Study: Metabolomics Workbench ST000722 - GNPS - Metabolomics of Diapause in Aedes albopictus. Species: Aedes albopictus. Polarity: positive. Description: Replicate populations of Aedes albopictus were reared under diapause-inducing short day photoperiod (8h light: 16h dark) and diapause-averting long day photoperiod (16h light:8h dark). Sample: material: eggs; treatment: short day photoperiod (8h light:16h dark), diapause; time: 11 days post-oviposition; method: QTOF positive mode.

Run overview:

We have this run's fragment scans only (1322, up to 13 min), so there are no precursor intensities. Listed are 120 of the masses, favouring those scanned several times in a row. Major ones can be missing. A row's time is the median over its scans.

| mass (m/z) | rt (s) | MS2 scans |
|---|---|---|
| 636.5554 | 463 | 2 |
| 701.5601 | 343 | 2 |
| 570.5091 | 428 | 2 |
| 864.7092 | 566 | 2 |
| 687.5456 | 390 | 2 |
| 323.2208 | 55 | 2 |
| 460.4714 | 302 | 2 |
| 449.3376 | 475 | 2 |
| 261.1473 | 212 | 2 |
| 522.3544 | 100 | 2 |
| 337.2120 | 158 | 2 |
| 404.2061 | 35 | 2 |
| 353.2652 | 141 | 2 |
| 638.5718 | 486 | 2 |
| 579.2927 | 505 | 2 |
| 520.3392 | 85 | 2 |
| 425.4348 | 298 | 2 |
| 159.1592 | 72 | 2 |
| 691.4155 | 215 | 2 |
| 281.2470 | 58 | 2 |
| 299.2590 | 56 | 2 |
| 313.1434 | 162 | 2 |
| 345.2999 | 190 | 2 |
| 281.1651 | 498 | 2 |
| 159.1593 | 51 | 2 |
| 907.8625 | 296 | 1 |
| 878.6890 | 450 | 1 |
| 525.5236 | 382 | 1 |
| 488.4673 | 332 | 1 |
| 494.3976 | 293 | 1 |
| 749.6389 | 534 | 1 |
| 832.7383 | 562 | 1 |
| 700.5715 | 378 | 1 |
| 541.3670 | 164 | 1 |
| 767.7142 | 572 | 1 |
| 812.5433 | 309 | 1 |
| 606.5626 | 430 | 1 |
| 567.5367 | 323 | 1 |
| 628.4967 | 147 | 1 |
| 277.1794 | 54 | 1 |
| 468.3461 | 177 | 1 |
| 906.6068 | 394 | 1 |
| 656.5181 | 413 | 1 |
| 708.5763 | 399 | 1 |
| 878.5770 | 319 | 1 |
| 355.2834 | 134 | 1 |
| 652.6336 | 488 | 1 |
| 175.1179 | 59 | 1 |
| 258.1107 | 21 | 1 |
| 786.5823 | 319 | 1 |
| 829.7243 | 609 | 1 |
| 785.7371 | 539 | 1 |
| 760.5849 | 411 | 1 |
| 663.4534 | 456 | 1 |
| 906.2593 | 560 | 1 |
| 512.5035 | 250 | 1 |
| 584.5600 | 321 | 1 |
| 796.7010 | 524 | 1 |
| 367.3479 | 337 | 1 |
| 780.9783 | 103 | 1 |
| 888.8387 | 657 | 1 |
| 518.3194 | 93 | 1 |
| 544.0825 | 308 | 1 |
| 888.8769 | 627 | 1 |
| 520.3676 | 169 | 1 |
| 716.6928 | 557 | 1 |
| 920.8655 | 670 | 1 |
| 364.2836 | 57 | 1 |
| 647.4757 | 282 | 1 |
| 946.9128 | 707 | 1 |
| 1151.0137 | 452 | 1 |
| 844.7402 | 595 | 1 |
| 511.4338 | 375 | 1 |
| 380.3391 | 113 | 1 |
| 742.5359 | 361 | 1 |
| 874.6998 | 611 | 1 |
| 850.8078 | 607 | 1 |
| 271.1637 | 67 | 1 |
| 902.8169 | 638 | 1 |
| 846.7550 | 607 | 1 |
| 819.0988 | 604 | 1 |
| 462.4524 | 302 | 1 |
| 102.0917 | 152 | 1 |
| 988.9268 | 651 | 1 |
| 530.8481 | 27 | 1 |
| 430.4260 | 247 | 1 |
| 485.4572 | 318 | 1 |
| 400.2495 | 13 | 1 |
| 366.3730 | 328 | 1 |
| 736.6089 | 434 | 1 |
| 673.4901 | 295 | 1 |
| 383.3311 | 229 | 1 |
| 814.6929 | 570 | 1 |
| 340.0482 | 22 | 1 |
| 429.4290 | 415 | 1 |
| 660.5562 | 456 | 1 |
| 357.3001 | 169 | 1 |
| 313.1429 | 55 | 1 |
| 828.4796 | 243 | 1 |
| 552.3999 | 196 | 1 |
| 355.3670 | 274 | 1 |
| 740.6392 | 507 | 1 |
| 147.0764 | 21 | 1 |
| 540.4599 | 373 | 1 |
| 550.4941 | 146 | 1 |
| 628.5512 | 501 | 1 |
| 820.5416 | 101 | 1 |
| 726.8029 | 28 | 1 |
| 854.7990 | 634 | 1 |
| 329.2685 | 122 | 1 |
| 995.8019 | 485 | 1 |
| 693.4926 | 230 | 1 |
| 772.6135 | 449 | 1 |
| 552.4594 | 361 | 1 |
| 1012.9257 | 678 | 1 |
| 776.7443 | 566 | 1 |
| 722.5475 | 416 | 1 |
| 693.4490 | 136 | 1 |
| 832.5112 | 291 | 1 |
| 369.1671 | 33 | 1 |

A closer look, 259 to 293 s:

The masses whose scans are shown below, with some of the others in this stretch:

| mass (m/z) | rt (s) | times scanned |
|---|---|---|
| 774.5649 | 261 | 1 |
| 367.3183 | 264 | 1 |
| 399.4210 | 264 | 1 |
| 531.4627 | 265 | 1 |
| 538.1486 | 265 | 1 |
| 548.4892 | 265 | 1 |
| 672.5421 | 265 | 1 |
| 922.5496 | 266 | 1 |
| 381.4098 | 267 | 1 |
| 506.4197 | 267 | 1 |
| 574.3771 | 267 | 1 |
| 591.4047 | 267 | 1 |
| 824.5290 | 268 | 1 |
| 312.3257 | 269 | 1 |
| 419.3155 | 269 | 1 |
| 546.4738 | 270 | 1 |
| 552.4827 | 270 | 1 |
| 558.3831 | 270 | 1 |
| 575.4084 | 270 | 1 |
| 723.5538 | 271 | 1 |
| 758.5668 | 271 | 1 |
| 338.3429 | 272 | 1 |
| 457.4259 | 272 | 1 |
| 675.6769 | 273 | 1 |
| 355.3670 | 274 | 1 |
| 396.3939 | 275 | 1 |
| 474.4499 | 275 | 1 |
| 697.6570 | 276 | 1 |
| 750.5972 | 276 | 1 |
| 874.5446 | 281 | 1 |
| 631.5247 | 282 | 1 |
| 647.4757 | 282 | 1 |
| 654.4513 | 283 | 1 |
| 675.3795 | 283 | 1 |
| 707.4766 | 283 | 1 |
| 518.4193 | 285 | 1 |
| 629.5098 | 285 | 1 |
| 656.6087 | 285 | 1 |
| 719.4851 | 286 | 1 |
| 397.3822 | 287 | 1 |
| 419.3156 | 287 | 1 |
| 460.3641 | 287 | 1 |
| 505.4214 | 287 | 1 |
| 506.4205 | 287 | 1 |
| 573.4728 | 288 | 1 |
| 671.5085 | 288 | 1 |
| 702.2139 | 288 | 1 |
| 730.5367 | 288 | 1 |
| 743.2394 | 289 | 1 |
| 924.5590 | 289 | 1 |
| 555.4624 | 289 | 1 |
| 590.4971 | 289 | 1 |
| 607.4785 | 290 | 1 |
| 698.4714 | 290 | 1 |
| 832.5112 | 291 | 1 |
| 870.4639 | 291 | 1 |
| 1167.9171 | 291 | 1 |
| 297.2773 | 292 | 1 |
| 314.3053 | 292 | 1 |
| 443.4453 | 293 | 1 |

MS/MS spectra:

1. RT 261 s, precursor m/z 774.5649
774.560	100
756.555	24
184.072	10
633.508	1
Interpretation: Probably PC 34:2;O, C42H80NO9P, as [M+H]+. (p = 0.75).
Assigned peaks: m/z 184.072 C5H15NO4P+; m/z 633.508 C39H69O6+; m/z 756.555 C42H79NO8P+; m/z 774.560 precursor

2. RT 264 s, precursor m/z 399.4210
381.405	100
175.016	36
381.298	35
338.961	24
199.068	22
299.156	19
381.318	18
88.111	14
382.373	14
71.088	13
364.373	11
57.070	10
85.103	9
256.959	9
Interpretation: By mass alone: 88.111 C5H14N+, 57.070 C4H9+. No formula scored well. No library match.

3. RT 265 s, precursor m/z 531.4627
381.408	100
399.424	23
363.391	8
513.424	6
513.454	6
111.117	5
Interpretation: Ranked ion formulas (unconfirmed): C31H63O6+ 0.89; C32H59N4O2+ 0.09. If right, neutral C31H62O6, [M+H]+. Under C31H63O6+: assigned ions: 513.454 C31H61O5+, 381.408 C26H53O+, 111.117 C8H15+. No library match.

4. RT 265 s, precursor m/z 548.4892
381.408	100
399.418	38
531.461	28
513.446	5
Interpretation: Losses from the precursor: NH3 to 531.461. Ranked ion formulas (unconfirmed): C31H66NO6+ 0.84. If right, neutral C31H62O6, [M+NH4]+. Under C31H66NO6+: peaks explained: 531.461 C31H63O6+, 399.418 C26H55O2+, 381.408 C26H53O+. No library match.

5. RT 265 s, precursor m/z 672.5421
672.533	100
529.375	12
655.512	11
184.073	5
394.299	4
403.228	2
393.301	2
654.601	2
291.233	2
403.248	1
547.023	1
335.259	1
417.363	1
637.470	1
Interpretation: No formula scored well. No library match.

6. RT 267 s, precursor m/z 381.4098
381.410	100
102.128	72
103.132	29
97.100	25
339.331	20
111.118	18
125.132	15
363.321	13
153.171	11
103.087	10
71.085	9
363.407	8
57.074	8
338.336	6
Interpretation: By mass alone: 125.132 C9H17+, 111.118 C8H15+, 103.087 C4H11N2O+, 102.128 C6H16N+, 97.100 C7H13+, 71.085 C5H11+. No formula scored well. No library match.

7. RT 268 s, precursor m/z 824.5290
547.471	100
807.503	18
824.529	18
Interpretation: Ion C41H79NO13P+, likely [M+NH4]+ of C41H75O13P; structure open. (p = 1.00). Class: Glycerophospholipids.
Assigned peaks: m/z 547.471 C35H63O4+; m/z 807.503 C41H76O13P+; m/z 824.529 precursor

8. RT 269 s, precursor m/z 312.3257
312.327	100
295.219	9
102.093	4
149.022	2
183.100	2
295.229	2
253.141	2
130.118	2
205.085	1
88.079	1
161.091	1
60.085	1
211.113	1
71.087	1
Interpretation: Ion formula probably C20H42NO+. This spectrum alone may not be enough to confirm it.

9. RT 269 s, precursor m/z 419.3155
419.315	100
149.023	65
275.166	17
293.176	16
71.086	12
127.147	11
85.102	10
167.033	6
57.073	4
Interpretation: [M+H]+ of C26H42O4; probably Diisononyl phthalate, CC(C)CCCCCCOC(=O)c1ccccc1C(=O)OCCCCCCC(C)C or a near isomer. (p = 0.88).
Possible structures for C26H42O4 [M+H]+ (probability): Diisononyl phthalate, CC(C)CCCCCCOC(=O)c1ccccc1C(=O)OCCCCCCC(C)C 48%; Bis(3,5,5-trimethylhexyl) phthalate, CC(CCOC(=O)c1ccccc1C(=O)OCCC(C)CC(C)(C)C)CC(C)(C)C 8%; not listed 44%
Assigned peaks: m/z 71.086 C5H11+; m/z 127.147 C9H19+; m/z 149.023 C8H5O3+; m/z 167.033 C8H7O4+; m/z 419.315 precursor

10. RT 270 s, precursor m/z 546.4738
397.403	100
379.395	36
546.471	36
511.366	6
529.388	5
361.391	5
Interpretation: Ranked ion formulas (unconfirmed): C31H64NO6+ 0.69. Under C31H64NO6+: assigned ions: 397.403 C26H53O2+, 379.395 C26H51O+. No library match.

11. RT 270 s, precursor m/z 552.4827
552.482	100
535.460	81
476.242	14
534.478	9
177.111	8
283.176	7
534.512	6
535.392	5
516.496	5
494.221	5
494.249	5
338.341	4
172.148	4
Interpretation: Ion formula probably C30H66NO7+.

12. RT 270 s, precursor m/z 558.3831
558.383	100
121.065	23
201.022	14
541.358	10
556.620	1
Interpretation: Ion formula probably C30H56NO6S+. (p = 0.73).
Assigned peaks: m/z 121.065 C8H9O+; m/z 201.022 C8H9O4S+; m/z 541.358 C30H53O6S+; m/z 558.383 precursor

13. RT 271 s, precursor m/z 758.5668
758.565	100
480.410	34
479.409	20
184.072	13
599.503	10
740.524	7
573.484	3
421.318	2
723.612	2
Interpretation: Ion formula probably C42H81NO8P+. (p = 0.58).
Assigned peaks: m/z 184.072 C5H15NO4P+; m/z 479.409 C30H55O4+; m/z 573.484 C37H65O4+; m/z 599.503 C39H67O4+; m/z 758.565 precursor

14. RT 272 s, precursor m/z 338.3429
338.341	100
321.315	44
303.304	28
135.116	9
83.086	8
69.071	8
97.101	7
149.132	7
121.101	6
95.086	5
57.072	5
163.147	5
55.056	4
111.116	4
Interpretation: Lipid FA 22:1 amide (C22H43NO, [M+H]+), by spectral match. Compound class: fatty acid amide.
Assigned peaks: m/z 83.086 C6H11+; m/z 95.086 C7H11+; m/z 97.101 C7H13+; m/z 111.116 C8H15+; m/z 121.101 C9H13+; m/z 135.116 C10H15+; m/z 149.132 C11H17+; m/z 163.147 C12H19+; m/z 303.304 C22H39+; m/z 321.315 C22H41O+; m/z 338.341 precursor

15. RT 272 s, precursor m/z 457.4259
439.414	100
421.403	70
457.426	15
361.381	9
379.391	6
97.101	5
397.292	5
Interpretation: The ion is C28H57O4+. (p = 1.00). Class: Fatty Acyls.
Assigned peaks: m/z 97.101 C7H13+; m/z 361.381 C26H49+; m/z 379.391 C26H51O+; m/z 421.403 C28H53O2+; m/z 439.414 C28H55O3+; m/z 457.426 precursor

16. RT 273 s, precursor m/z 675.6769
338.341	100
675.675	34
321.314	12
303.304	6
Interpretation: Appears at about the same time as scan 14, and together they fit one molecule, C22H43NO, as [M+H]+ there and [2M+H]+ here. That would make the ion C44H87N2O2+.
Assigned peaks: m/z 303.304 C22H39+; m/z 321.314 C22H41O+; m/z 338.341 C22H44NO+; m/z 675.675 precursor

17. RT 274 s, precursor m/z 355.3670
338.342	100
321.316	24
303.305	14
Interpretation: Comes out with scan 14, and together they fit one molecule, C22H43NO, as [M+H]+ there and [M+NH4]+ here. So this ion is probably C22H47N2O+.
Assigned peaks: m/z 338.342 C22H44NO+

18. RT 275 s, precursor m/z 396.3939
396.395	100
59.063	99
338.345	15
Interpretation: Ion formula probably C24H50N3O+. Another ion of the same compound would help confirm this. Some main peaks are unassigned, so the spectrum may be mixed.

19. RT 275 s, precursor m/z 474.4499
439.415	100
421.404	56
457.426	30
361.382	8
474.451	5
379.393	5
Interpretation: Ion C28H60NO4+, likely [M+NH4]+ of C28H56O4; structure open. (p = 0.99). Class: Fatty Acyls.
Assigned peaks: m/z 361.382 C26H49+; m/z 379.393 C26H51O+; m/z 421.404 C28H53O2+; m/z 439.415 C28H55O3+; m/z 457.426 C28H57O4+; m/z 474.451 precursor

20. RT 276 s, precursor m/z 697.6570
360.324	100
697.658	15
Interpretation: Comes out with scan 14, and together they fit one molecule, C22H43NO, as [M+H]+ there and [2M+Na]+ here. So this ion is probably C44H86N2NaO2+.

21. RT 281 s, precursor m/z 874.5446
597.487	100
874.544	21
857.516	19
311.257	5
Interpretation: Ion C45H81NO13P+, likely [M+NH4]+ of C45H77O13P; structure open. (p = 0.97). Class: Glycerophospholipids.
Assigned peaks: m/z 311.257 C19H35O3+; m/z 857.516 C45H78O13P+; m/z 874.544 precursor

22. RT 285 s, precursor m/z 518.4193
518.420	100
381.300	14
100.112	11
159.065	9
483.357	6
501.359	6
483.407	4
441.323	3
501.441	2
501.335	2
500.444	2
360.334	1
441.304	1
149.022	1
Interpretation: Ranked ion formulas (unconfirmed): C32H56NO4+ 0.61. If right, neutral C32H55NO4, [M+H]+. Under C32H56NO4+: fragments: 381.300 C23H41O4+, 159.065 C7H11O4+, 100.112 C6H14N+. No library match.

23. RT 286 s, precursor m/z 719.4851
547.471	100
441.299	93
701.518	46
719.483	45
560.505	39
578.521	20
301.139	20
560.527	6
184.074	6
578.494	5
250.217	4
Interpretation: Ion C38H72O10P+, likely [M+H]+ of C38H71O10P; structure open. (p = 0.78). Class: Glycerophospholipids.
Assigned peaks: m/z 301.139 C11H26O7P+; m/z 441.299 C21H46O7P+; m/z 547.471 C35H63O4+; m/z 719.483 precursor

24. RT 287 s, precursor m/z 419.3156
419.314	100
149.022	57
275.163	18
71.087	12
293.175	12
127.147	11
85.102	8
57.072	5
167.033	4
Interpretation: [M+H]+ of C26H42O4; probably Diisononyl phthalate, CC(C)CCCCCCOC(=O)c1ccccc1C(=O)OCCCCCCC(C)C or a near isomer. (p = 0.88). Class: Benzene and substituted derivatives.
Possible structures for C26H42O4 [M+H]+ (probability): Diisononyl phthalate, CC(C)CCCCCCOC(=O)c1ccccc1C(=O)OCCCCCCC(C)C 48%; Bis(3,5,5-trimethylhexyl) phthalate, CC(CCOC(=O)c1ccccc1C(=O)OCCC(C)CC(C)(C)C)CC(C)(C)C 8%; not listed 44%
Assigned peaks: m/z 85.102 C6H13+; m/z 127.147 C9H19+; m/z 149.022 C8H5O3+; m/z 167.033 C8H7O4+; m/z 275.163 C17H23O3+; m/z 293.175 C17H25O4+; m/z 419.314 precursor

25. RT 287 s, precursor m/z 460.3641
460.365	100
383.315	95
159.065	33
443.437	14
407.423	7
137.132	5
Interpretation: Ion formula probably C25H50NO6+.
Assigned peaks: m/z 137.132 C10H17+; m/z 159.065 C7H11O4+; m/z 383.315 C23H43O4+; m/z 460.365 precursor

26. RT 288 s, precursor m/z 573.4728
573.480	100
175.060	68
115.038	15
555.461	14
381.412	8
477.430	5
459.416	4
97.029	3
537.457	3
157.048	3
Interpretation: Losses from the precursor: H2O to 555.461. By mass alone: 115.038 C5H7O3+. No formula scored well. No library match.

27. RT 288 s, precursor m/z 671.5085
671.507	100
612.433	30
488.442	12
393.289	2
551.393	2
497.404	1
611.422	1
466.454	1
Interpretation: Probably SM 30:0;O2, C35H73N2O6P, as [M+Na]+. (p = 0.84).
Assigned peaks: m/z 488.442 C30H59NNaO2+; m/z 612.433 C32H64NNaO6P+; m/z 671.507 precursor

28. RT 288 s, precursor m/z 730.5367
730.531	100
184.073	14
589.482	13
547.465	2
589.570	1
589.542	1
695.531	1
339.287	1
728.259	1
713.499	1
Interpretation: Lipid: PC 32:2 (C40H76NO8P, [M+H]+).
Assigned peaks: m/z 184.073 C5H15NO4P+; m/z 589.482 C37H65O5+; m/z 730.531 precursor

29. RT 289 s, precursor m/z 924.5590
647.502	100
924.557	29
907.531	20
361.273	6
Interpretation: [M+NH4]+ of PI 40:8, C49H79O13P (rule-based lipid annotation).
Assigned peaks: m/z 361.273 C23H37O3+; m/z 907.531 C49H80O13P+; m/z 924.557 precursor

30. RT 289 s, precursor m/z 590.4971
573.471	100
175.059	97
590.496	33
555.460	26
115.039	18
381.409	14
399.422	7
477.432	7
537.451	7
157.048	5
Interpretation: Ion formula probably C33H68NO7+. Another ion of the same compound would help confirm this. (p = 0.56).
Assigned peaks: m/z 115.039 C5H7O3+; m/z 175.059 C7H11O5+; m/z 381.409 C26H53O+; m/z 477.432 C31H57O3+; m/z 537.451 C33H61O5+; m/z 555.460 C33H63O6+; m/z 573.471 C33H65O7+; m/z 590.496 precursor

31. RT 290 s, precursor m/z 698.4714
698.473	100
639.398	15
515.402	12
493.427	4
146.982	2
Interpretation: Ion C36H70NNaO8P+, likely [M+Na]+ of C36H70NO8P; structure open. (p = 0.96).
Assigned peaks: m/z 146.982 C2H5NaO4P+; m/z 639.398 C33H61NaO8P+; m/z 698.473 precursor

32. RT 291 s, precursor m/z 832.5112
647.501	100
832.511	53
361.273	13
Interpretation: phosphatidylserine; PS 40:8; C46H74NO10P; [M+H]+.
Assigned peaks: m/z 361.273 C23H37O3+; m/z 832.511 precursor

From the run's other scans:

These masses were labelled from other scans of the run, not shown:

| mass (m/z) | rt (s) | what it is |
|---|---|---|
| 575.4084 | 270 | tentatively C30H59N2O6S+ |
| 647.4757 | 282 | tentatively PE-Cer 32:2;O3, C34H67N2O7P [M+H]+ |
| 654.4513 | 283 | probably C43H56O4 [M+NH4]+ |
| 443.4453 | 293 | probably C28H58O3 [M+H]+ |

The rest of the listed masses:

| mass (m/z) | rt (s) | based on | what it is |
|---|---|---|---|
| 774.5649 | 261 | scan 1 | likely PC 34:2;O, C42H80NO9P [M+H]+ |
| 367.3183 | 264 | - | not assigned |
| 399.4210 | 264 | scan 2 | not assigned |
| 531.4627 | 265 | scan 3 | not assigned |
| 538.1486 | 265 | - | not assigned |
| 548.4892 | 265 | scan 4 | not assigned |
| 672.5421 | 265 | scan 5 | not assigned |
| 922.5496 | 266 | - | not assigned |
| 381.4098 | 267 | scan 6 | not assigned |
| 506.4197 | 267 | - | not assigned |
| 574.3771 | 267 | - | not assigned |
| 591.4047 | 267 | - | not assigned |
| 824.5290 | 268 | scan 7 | probably C41H75O13P [M+NH4]+ |
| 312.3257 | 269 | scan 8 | tentatively C20H42NO+ |
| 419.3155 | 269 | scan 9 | likely Diisononyl phthalate or an isomer, C26H42O4 [M+H]+, usually a lab contaminant |
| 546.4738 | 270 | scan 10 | not assigned |
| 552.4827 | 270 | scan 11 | tentatively C30H66NO7+ |
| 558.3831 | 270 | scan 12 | tentatively C30H56NO6S+ |
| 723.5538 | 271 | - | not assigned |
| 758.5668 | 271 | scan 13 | tentatively C42H81NO8P+ |
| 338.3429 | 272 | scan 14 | putatively FA 22:1 amide, C22H43NO [M+H]+, usually a lab contaminant |
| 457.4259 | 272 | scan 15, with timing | probably [M+H]+ of the molecule that gives 474.4499 (C28H56O4) |
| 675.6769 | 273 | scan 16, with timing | probably [2M+H]+ of the molecule that gives 338.3429 (putatively FA 22:1 amide), usually a lab contaminant |
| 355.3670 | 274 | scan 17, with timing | probably [M+NH4]+ of the molecule that gives 338.3429 (putatively FA 22:1 amide), usually a lab contaminant |
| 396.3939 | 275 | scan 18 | tentatively C24H50N3O+ (the spectrum may be mixed) |
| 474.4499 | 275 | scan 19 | probably C28H56O4 [M+NH4]+ |
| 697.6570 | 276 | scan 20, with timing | probably [2M+Na]+ of the molecule that gives 338.3429 (putatively FA 22:1 amide), usually a lab contaminant |
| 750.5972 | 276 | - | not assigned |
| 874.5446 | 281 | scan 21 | probably C45H77O13P [M+NH4]+ |
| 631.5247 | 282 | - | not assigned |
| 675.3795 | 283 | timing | probably [M+K]+ of the molecule that gives 654.4513 (C43H56O4) |
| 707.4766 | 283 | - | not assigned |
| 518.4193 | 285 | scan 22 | not assigned |
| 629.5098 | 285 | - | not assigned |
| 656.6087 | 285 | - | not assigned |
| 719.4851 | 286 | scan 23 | probably C38H71O10P [M+H]+ |
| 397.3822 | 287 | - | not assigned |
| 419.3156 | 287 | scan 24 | likely Diisononyl phthalate or an isomer, C26H42O4 [M+H]+, usually a lab contaminant |
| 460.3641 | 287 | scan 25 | tentatively C25H50NO6+ |
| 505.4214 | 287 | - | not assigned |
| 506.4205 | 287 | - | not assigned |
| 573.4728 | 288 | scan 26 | not assigned |
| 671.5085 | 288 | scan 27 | likely SM 30:0;O2, C35H73N2O6P [M+Na]+ |
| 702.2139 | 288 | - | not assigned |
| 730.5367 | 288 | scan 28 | PC 32:2, C40H76NO8P [M+H]+ |
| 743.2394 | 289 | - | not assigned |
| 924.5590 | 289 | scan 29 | PI 40:8, C49H79O13P [M+NH4]+ |
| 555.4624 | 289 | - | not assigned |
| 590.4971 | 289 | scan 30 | tentatively C33H68NO7+ |
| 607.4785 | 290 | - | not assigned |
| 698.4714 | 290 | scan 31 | probably C36H70NO8P [M+Na]+ |
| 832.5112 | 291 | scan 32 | PS 40:8, C46H74NO10P [M+H]+ |
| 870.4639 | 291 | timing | probably [M+K]+ of the molecule that gives 832.5112 (PS 40:8) |
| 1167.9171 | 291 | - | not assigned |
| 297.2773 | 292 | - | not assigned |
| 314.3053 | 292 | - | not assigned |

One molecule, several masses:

- At 272 s, 4 masses probably come from one molecule, putatively FA 22:1 amide (C22H43NO), usually a lab contaminant: 338.3429 [M+H]+, 355.3670 [M+NH4]+, 675.6769 [2M+H]+ and 697.6570 [2M+Na]+.
- At 275 s, 2 masses probably come from one molecule, C28H56O4: 474.4499 [M+NH4]+ and 457.4259 [M+H]+.
- At 283 s, 2 masses probably come from one molecule, C43H56O4: 654.4513 [M+NH4]+ and 675.3795 [M+K]+.
- At 291 s, 2 masses probably come from one molecule, PS 40:8 (C46H74NO10P): 832.5112 [M+H]+ and 870.4639 [M+K]+.